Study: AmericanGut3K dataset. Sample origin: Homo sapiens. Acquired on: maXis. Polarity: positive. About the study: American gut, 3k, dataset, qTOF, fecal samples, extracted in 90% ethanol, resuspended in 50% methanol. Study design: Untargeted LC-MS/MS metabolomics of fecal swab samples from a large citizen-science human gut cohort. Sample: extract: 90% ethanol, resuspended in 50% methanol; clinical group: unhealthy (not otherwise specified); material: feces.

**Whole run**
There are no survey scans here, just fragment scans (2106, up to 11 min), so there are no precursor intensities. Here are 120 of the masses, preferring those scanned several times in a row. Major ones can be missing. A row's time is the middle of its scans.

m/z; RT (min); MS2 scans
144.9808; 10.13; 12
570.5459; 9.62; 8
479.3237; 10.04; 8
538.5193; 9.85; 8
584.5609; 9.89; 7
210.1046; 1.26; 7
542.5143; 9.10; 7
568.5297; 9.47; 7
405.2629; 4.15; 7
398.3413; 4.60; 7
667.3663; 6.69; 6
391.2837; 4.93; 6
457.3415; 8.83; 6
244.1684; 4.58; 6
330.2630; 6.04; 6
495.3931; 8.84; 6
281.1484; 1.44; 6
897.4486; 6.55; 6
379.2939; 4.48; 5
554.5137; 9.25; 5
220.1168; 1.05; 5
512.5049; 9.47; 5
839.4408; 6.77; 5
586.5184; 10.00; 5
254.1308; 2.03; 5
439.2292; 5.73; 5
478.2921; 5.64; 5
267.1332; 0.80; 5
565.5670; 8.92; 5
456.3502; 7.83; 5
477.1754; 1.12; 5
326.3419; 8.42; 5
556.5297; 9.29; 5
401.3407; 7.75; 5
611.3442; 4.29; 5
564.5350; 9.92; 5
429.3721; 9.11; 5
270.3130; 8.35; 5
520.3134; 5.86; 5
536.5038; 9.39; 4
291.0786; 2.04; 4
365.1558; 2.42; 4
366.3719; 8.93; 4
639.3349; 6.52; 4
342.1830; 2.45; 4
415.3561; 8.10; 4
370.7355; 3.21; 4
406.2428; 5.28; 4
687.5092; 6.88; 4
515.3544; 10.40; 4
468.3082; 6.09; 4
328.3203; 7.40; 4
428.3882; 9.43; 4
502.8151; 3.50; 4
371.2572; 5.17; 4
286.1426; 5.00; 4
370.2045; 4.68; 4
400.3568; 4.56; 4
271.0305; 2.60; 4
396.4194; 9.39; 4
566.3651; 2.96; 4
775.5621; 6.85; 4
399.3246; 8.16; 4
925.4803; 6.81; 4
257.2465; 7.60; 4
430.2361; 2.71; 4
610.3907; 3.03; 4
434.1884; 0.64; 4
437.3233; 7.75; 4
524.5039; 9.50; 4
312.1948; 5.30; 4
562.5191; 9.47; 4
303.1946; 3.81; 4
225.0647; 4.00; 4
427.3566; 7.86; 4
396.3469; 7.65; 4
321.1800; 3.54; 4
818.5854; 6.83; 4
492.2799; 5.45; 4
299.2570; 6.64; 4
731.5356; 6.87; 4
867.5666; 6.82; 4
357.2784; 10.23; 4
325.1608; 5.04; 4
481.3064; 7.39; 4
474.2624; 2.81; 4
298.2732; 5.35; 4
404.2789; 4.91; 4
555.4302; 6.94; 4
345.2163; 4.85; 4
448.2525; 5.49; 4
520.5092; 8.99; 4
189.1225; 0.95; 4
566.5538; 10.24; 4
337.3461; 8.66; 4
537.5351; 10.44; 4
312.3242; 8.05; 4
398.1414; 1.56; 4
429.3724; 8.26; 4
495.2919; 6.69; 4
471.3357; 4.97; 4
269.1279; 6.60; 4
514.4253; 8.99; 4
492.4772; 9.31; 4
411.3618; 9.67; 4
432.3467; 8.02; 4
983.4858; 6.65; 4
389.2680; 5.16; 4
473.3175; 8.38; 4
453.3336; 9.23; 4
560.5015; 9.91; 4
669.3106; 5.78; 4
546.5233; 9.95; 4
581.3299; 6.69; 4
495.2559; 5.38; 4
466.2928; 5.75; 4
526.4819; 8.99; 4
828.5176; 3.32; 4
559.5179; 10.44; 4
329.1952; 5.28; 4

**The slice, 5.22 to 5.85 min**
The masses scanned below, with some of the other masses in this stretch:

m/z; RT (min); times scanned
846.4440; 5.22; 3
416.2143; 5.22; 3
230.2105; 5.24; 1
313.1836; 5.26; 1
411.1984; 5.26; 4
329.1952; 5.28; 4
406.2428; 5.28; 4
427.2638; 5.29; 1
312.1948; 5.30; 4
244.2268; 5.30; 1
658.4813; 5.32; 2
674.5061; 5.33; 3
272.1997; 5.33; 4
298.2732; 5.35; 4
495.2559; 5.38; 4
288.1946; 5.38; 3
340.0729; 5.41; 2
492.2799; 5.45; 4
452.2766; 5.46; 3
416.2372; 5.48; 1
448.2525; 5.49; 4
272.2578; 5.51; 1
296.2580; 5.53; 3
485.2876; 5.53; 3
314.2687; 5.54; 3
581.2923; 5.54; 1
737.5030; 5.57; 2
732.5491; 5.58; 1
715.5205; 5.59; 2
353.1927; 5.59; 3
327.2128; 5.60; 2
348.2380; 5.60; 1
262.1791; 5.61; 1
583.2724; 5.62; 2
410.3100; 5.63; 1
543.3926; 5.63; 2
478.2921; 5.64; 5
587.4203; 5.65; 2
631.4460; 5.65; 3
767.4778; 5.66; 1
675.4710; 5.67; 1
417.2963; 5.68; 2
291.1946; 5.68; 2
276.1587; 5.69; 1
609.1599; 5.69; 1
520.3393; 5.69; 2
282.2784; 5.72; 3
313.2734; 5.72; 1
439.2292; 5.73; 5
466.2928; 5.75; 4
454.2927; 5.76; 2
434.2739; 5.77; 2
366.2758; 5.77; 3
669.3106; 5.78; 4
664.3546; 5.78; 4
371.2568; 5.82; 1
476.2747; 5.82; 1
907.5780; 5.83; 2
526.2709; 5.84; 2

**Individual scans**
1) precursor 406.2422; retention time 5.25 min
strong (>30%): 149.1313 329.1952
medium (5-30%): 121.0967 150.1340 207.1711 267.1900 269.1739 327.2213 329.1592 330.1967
Ion C19H36NO8+, likely [M+NH4]+ of C19H32O8; structure open. Confidence 0.95. Likely class: Carboxylic acids and derivatives.
Peak formulas, by exact mass: 149.1313 = C11H17+ | 207.1711 = C14H23O+ | 269.1739 = C15H25O4+ | 329.1592 = C16H25O7+ | 329.1952 = C17H29O6+

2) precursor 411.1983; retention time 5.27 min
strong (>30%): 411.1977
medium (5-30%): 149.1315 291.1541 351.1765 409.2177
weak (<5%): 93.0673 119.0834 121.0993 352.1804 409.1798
Appears at about the same time as scan 1, and the two masses fit one molecule, C19H32O8, as [M+NH4]+ there and [M+Na]+ here. That would make the ion C19H32NaO8+.
Peak formulas, by exact mass: 149.1315 = C11H17+ | 291.1541 = C15H24NaO4+ | 411.1977 = precursor

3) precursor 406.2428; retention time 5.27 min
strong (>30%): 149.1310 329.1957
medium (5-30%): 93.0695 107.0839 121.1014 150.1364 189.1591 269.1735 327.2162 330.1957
Ion C19H36NO8+, likely [M+NH4]+ of C19H32O8; structure open. Confidence 0.97.
Peak formulas, by exact mass: 93.0695 = C7H9+ | 107.0839 = C8H11+ | 121.1014 = C9H13+ | 149.1310 = C11H17+ | 269.1735 = C15H25O4+ | 327.2162 = C18H31O5+ | 329.1957 = C17H29O6+

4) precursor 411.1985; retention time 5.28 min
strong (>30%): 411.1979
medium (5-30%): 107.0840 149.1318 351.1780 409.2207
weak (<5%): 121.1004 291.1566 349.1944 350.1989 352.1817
Elutes with scan 1, and together they fit one molecule, C19H32O8, as [M+NH4]+ there and [M+Na]+ here. So this ion is probably C19H32NaO8+.
Peak formulas, by exact mass: 107.0840 = C8H11+ | 121.1004 = C9H13+ | 149.1318 = C11H17+ | 349.1944 = C18H30NaO5+ | 411.1979 = precursor

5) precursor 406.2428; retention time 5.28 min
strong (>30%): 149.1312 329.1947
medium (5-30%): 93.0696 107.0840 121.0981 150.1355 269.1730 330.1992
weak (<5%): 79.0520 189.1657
Ion C19H36NO8+, likely [M+NH4]+ of C19H32O8; structure open. Confidence 0.97. Likely class: Carboxylic acids and derivatives.
Peak formulas, by exact mass: 93.0696 = C7H9+ | 107.0840 = C8H11+ | 149.1312 = C11H17+ | 269.1730 = C15H25O4+ | 329.1947 = C17H29O6+

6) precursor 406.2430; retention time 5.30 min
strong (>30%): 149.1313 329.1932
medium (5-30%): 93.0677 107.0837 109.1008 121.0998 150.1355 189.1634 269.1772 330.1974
Ion C19H36NO8+, likely [M+NH4]+ of C19H32O8; structure open. Confidence 0.97. Likely class: Carboxylic acids and derivatives.
Peak formulas, by exact mass: 107.0837 = C8H11+ | 109.1008 = C8H13+ | 121.0998 = C9H13+ | 149.1313 = C11H17+ | 189.1634 = C14H21+ | 329.1932 = C17H29O6+

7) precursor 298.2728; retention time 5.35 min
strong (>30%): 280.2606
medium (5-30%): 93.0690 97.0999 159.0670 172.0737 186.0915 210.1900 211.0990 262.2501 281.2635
Ion formula C18H36NO2+; adduct and structure open. Confidence 0.99.
Peak formulas, by exact mass: 93.0690 = C7H9+ | 97.0999 = C7H13+ | 262.2501 = C18H32N+ | 280.2606 = C18H34NO+

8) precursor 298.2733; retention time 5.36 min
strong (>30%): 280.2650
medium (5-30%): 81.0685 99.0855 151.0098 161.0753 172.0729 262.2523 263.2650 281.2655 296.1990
Ion formula C18H36NO2+; adduct and structure open.

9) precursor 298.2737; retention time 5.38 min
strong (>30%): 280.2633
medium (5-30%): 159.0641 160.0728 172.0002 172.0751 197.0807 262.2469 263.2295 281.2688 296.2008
Ion formula C18H36NO2+; adduct and structure open. Confidence 0.99.
Peak formulas, by exact mass: 280.2633 = C18H34NO+

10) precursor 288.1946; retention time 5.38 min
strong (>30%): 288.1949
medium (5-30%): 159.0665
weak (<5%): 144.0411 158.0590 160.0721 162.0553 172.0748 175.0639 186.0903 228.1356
Ion formula C18H26NO2+; adduct and structure open. Confidence 1.00.
Peak formulas, by exact mass: 158.0590 = C10H8NO+ | 172.0748 = C11H10NO+ | 186.0903 = C12H12NO+ | 228.1356 = C15H18NO+ | 288.1949 = precursor

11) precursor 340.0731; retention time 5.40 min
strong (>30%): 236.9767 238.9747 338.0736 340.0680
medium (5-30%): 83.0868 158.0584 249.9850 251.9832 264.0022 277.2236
No formula scored well. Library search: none.

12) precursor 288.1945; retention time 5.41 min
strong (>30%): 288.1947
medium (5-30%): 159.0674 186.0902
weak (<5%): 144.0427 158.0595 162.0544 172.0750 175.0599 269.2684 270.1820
Ion formula C18H26NO2+; adduct and structure open. Confidence 1.00. Likely class: Quinolines and derivatives.
Peak formulas, by exact mass: 144.0427 = C9H6NO+ | 158.0595 = C10H8NO+ | 162.0544 = C9H8NO2+ | 172.0750 = C11H10NO+ | 186.0902 = C12H12NO+ | 270.1820 = C18H24NO+ | 288.1947 = precursor

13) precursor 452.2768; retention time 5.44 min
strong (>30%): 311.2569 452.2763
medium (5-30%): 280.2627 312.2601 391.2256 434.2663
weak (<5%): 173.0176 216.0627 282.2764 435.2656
lysophosphatidylethanolamine; LPE 16:1; C21H42NO7P; [M+H]+.
Peak formulas, by exact mass: 280.2627 = C18H34NO+ | 282.2764 = C18H36NO+ | 311.2569 = C19H35O3+ | 434.2663 = C21H41NO6P+ | 452.2763 = precursor

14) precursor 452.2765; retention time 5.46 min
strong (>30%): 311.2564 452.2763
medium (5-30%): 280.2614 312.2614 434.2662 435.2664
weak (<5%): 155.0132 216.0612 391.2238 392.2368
Level 3: LPE 16:1 | C21H42NO7P | [M+H]+.
Peak formulas, by exact mass: 280.2614 = C18H34NO+ | 311.2564 = C19H35O3+ | 391.2238 = C19H36O6P+ | 434.2662 = C21H41NO6P+ | 452.2763 = precursor

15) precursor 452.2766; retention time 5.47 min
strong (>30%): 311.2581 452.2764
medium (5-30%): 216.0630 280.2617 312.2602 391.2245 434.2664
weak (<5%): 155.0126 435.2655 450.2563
[M+H]+ of LPE 16:1, C21H42NO7P (rule-based lipid annotation).
Peak formulas, by exact mass: 280.2617 = C18H34NO+ | 311.2581 = C19H35O3+ | 391.2245 = C19H36O6P+ | 434.2664 = C21H41NO6P+ | 452.2764 = precursor

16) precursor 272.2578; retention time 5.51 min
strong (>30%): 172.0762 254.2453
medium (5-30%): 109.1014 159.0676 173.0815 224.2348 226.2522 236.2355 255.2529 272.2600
Ion formula C16H34NO2+; adduct and structure open. Confidence 0.98.
Peak formulas, by exact mass: 109.1014 = C8H13+ | 224.2348 = C15H30N+ | 226.2522 = C15H32N+ | 236.2355 = C16H30N+ | 254.2453 = C16H32NO+

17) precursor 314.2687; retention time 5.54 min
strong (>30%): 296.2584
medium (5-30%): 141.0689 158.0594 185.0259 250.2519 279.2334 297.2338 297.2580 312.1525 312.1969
Ion formula C18H36NO3+; adduct and structure open. Confidence 0.99.
Peak formulas, by exact mass: 250.2519 = C17H32N+ | 296.2584 = C18H34NO2+

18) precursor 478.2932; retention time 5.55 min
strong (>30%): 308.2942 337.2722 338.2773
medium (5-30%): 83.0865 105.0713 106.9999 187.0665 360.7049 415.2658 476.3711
LPE 18:2, C23H44NO7P, [M+H]+; lysophosphatidylethanolamine by its class-specific fragments.
Peak formulas, by exact mass: 308.2942 = C20H38NO+ | 337.2722 = C21H37O3+

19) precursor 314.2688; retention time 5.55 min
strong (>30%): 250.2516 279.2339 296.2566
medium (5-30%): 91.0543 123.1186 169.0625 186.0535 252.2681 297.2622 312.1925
Ion formula C18H36NO3+; adduct and structure open. Confidence 0.97.
Peak formulas, by exact mass: 91.0543 = C7H7+ | 250.2516 = C17H32N+ | 252.2681 = C17H34N+ | 296.2566 = C18H34NO2+

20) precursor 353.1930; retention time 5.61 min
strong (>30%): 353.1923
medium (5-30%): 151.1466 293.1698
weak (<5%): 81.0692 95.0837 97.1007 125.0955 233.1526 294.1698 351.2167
Ion C17H30NaO6+, likely [M+Na]+ of C17H30O6; structure open. Confidence 0.92.
Peak formulas, by exact mass: 81.0692 = C6H9+ | 97.1007 = C7H13+ | 125.0955 = C8H13O+ | 151.1466 = C11H19+ | 233.1526 = C15H21O2+ | 293.1698 = C15H26NaO4+ | 353.1923 = precursor
Ranked candidates for C17H30O6 [M+Na]+: 0.11 (3,7-diacetyloxy-2,8-dimethylnonan-5-yl) acetate, CC(=O)OC(CC(OC(C)=O)C(C)C)CC(OC(C)=O)C(C)C | 0.11 2,2-bis(acetyloxymethyl)nonyl acetate, CCCCCCCC(COC(C)=O)(COC(C)=O)COC(C)=O | 0.78 other

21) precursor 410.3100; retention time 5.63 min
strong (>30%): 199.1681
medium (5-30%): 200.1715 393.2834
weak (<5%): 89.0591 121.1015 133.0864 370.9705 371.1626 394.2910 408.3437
Ion C20H44NO7+, likely [M+NH4]+ of C20H40O7; structure open. Confidence 0.97. Likely class: Fatty Acyls.
Peak formulas, by exact mass: 199.1681 = C12H23O2+ | 393.2834 = C20H41O7+
Ranked candidates for C20H40O7 [M+NH4]+: 0.41 CCCCCCCCCC(=O)OCCOCCOCCOCCOCCO | 0.59 other

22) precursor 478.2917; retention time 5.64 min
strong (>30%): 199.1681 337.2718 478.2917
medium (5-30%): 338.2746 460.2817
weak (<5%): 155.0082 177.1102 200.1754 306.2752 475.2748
Fragments are those of a lysophosphatidylethanolamine. Mass fits LPE 18:2, C23H44NO7P, as [M+H]+.
Peak formulas, by exact mass: 199.1681 = C12H23O2+ | 337.2718 = C21H37O3+ | 460.2817 = C23H43NO6P+ | 478.2917 = precursor

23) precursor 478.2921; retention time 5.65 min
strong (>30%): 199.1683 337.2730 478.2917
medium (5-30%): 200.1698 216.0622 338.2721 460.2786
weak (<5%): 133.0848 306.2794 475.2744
Lipid: LPE 18:2 (C23H44NO7P, [M+H]+). Double-bond position and branching are not determined.
Peak formulas, by exact mass: 133.0848 = C6H13O3+ | 199.1683 = C12H23O2+ | 306.2794 = C20H36NO+ | 337.2730 = C21H37O3+ | 460.2786 = C23H43NO6P+ | 478.2917 = precursor

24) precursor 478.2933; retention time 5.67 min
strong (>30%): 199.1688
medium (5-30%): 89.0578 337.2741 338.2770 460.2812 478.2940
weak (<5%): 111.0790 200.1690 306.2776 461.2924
Ion formula C23H45NO7P+; adduct and structure open. Confidence 0.98. Likely class: Glycerophospholipids.
Peak formulas, by exact mass: 89.0578 = C4H9O2+ | 199.1688 = C12H23O2+ | 306.2776 = C20H36NO+ | 337.2741 = C21H37O3+ | 460.2812 = C23H43NO6P+ | 478.2940 = precursor

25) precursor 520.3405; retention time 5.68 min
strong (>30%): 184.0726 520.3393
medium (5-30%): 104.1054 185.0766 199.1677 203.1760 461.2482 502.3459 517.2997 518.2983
LPC 18:2, C26H50NO7P, [M+H]+; lysophosphatidylcholine by its class-specific fragments.
Peak formulas, by exact mass: 104.1054 = C5H14NO+ | 184.0726 = C5H15NO4P+ | 199.1677 = C12H23O2+ | 520.3393 = precursor

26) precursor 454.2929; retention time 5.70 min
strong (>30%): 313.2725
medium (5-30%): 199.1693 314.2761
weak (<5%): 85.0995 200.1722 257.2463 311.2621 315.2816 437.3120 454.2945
Lipid: LPE 16:0 (C21H44NO7P, [M+H]+).
Peak formulas, by exact mass: 85.0995 = C6H13+ | 199.1693 = C12H23O2+ | 313.2725 = C19H37O3+ | 454.2945 = precursor

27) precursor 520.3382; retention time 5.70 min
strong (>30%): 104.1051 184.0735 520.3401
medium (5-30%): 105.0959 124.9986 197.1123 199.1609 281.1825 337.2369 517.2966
Fragments are those of a lysophosphatidylcholine. Mass fits LPC 18:2, C26H50NO7P, as [M+H]+.
Peak formulas, by exact mass: 104.1051 = C5H14NO+ | 124.9986 = C2H6O4P+ | 337.2369 = C20H33O4+ | 520.3401 = precursor

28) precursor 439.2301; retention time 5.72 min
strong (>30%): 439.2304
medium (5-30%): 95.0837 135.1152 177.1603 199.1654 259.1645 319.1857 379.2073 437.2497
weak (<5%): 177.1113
Ion C21H36NaO8+, likely [M+Na]+ of C21H36O8; structure open. Confidence 0.93. Likely class: Carboxylic acids and derivatives.
Peak formulas, by exact mass: 135.1152 = C10H15+ | 177.1113 = C8H17O4+ | 259.1645 = C15H24NaO2+ | 379.2073 = C19H32NaO6+ | 439.2304 = precursor

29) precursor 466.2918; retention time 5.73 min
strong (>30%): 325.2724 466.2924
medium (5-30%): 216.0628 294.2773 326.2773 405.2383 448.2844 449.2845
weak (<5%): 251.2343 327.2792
lysophosphatidylethanolamine; LPE 17:1; C22H44NO7P; [M+H]+. Double-bond position and branching are not determined.
Peak formulas, by exact mass: 294.2773 = C19H36NO+ | 325.2724 = C20H37O3+ | 405.2383 = C20H38O6P+ | 466.2924 = precursor

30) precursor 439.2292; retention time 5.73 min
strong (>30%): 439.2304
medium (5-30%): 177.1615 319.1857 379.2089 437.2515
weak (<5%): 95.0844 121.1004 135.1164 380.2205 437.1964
Ion C21H36NaO8+, likely [M+Na]+ of C21H36O8; structure open. Confidence 0.92. Likely class: Carboxylic acids and derivatives.
Peak formulas, by exact mass: 95.0844 = C7H11+ | 121.1004 = C9H13+ | 135.1164 = C10H15+ | 439.2304 = precursor

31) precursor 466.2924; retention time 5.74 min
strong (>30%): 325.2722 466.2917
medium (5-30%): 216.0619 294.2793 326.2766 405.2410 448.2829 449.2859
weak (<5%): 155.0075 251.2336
Level 3: LPE 17:1 | C22H44NO7P | [M+H]+. Double-bond position and branching are not determined.
Peak formulas, by exact mass: 216.0619 = C5H15NO6P+ | 294.2793 = C19H36NO+ | 325.2722 = C20H37O3+ | 466.2917 = precursor

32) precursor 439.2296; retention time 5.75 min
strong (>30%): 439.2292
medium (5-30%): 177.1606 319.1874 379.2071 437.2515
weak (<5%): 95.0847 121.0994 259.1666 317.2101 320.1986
Ion C21H36NaO8+, likely [M+Na]+ of C21H36O8; structure open. Confidence 0.95. Likely class: Carboxylic acids and derivatives.
Peak formulas, by exact mass: 95.0847 = C7H11+ | 121.0994 = C9H13+ | 259.1666 = C15H24NaO2+ | 317.2101 = C20H29O3+ | 379.2071 = C19H32NaO6+ | 439.2292 = precursor

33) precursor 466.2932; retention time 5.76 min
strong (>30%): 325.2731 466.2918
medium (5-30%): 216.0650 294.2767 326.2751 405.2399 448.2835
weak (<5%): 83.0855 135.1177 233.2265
Level 3: LPE 17:1 | C22H44NO7P | [M+H]+.
Peak formulas, by exact mass: 294.2767 = C19H36NO+ | 325.2731 = C20H37O3+ | 405.2399 = C20H38O6P+ | 466.2918 = precursor

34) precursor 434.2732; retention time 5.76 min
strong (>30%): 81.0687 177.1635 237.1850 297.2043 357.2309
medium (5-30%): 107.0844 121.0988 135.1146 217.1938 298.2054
Appears at about the same time as scan 28, and together they fit one molecule, C21H36O8, as [M+Na]+ there and [M+NH4]+ here. So this ion is probably C21H40NO8+.
Peak formulas, by exact mass: 81.0687 = C6H9+ | 107.0844 = C8H11+ | 135.1146 = C10H15+ | 177.1635 = C13H21+ | 217.1938 = C16H25+ | 237.1850 = C15H25O2+ | 297.2043 = C17H29O4+
Ranked candidates for C21H36O8 [M+NH4]+: 0.07 [7-acetyloxy-4,4-bis(3-acetyloxypropyl)heptyl] acetate, CC(=O)OCCCC(CCCOC(C)=O)(CCCOC(C)=O)CCCOC(C)=O | 0.05 [(2S,3S,4R)-2,3,4-triacetyloxytridecyl] acetate, CCCCCCCCCC(OC(C)=O)C(OC(C)=O)C(COC(C)=O)OC(C)=O | 0.88 other

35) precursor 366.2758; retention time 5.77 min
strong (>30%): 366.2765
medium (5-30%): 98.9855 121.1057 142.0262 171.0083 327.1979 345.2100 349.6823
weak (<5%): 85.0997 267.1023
Small ions: 85.0997 C6H13+. No formula scored well. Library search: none.

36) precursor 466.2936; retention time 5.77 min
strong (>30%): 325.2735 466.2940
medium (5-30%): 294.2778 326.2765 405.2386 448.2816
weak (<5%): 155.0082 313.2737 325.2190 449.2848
Lipid: LPE 17:1 (C22H44NO7P, [M+H]+).
Peak formulas, by exact mass: 294.2778 = C19H36NO+ | 313.2737 = C19H37O3+ | 325.2735 = C20H37O3+ | 405.2386 = C20H38O6P+ | 448.2816 = C22H43NO6P+ | 466.2940 = precursor

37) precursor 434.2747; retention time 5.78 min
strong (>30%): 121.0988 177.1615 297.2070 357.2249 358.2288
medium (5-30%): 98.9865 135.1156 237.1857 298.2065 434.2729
Elutes with scan 28, and the two masses fit one molecule, C21H36O8, as [M+Na]+ there and [M+NH4]+ here. So this ion is probably C21H40NO8+.
Peak formulas, by exact mass: 135.1156 = C10H15+ | 177.1615 = C13H21+ | 357.2249 = C19H33O6+ | 434.2729 = precursor

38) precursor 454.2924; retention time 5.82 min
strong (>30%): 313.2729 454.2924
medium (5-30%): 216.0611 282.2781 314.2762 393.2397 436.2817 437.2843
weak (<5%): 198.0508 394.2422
Fragments are those of a lysophosphatidylethanolamine. Mass fits LPE 16:0, C21H44NO7P, as [M+H]+.
Peak formulas, by exact mass: 216.0611 = C5H15NO6P+ | 282.2781 = C18H36NO+ | 313.2729 = C19H37O3+ | 393.2397 = C19H38O6P+ | 436.2817 = C21H43NO6P+ | 454.2924 = precursor

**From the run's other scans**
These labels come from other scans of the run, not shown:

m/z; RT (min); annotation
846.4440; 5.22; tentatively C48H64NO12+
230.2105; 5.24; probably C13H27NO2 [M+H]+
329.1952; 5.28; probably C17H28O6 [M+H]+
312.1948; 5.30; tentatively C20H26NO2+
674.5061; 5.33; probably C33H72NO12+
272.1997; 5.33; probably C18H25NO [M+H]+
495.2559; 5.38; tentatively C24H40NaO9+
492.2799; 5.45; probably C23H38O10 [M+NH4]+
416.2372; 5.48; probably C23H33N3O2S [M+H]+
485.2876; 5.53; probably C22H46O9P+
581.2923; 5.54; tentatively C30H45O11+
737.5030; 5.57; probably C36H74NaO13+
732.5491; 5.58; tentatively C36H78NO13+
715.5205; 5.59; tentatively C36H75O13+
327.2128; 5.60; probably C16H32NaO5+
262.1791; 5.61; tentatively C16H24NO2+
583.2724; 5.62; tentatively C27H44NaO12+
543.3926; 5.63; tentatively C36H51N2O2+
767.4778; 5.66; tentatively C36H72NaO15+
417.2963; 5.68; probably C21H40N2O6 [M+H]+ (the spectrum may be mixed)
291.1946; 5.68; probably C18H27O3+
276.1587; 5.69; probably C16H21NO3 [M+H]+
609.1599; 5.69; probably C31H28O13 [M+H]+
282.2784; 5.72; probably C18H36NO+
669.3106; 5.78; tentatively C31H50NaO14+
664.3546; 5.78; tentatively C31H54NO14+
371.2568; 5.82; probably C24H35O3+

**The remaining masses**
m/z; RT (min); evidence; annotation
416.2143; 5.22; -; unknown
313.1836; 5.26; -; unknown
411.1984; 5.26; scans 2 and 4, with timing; probably [M+Na]+ of the molecule that gives 406.2428 (C19H32O8)
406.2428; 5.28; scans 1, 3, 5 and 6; probably C19H32O8 [M+NH4]+
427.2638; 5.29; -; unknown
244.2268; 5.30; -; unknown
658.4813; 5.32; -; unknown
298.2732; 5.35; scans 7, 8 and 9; C18H36NO2+
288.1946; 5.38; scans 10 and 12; C18H26NO2+
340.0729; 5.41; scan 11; unknown
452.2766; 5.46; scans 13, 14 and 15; LPE 16:1, C21H42NO7P [M+H]+
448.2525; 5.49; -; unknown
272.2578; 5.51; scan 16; C16H34NO2+
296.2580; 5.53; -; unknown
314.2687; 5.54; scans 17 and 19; C18H36NO3+
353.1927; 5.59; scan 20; probably C17H30O6 [M+Na]+
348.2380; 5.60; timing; probably [M+NH4]+ of the molecule that gives 353.1927 (C17H30O6)
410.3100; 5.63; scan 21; probably C20H40O7 [M+NH4]+
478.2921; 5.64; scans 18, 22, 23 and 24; LPE 18:2, C23H44NO7P [M+H]+
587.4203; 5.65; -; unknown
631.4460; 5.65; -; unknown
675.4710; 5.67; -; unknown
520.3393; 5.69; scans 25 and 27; LPC 18:2, C26H50NO7P [M+H]+
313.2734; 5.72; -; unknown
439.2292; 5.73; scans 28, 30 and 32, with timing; probably [M+Na]+ of the molecule that gives 434.2739 (C21H36O8)
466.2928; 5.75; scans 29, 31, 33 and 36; LPE 17:1, C22H44NO7P [M+H]+
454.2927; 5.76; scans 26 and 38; LPE 16:0, C21H44NO7P [M+H]+
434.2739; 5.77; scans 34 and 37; probably C21H36O8 [M+NH4]+
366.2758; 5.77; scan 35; unknown
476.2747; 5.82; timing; probably [M+Na]+ of the molecule that gives 454.2927 (LPE 16:0)
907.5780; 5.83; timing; probably [2M+H]+ of the molecule that gives 454.2927 (LPE 16:0)
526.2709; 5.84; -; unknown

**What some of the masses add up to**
- At 5.28 min, 2 masses probably come from one molecule, C19H32O8: 406.2428 [M+NH4]+ and 411.1984 [M+Na]+.
- At 5.59 min, 2 masses probably come from one molecule, C17H30O6: 353.1927 [M+Na]+ and 348.2380 [M+NH4]+.
- At 5.76 min, 3 masses probably come from one molecule, LPE 16:0 (C21H44NO7P): 454.2927 [M+H]+, 476.2747 [M+Na]+ and 907.5780 [2M+H]+.
- At 5.77 min, 2 masses probably come from one molecule, C21H36O8: 434.2739 [M+NH4]+ and 439.2292 [M+Na]+.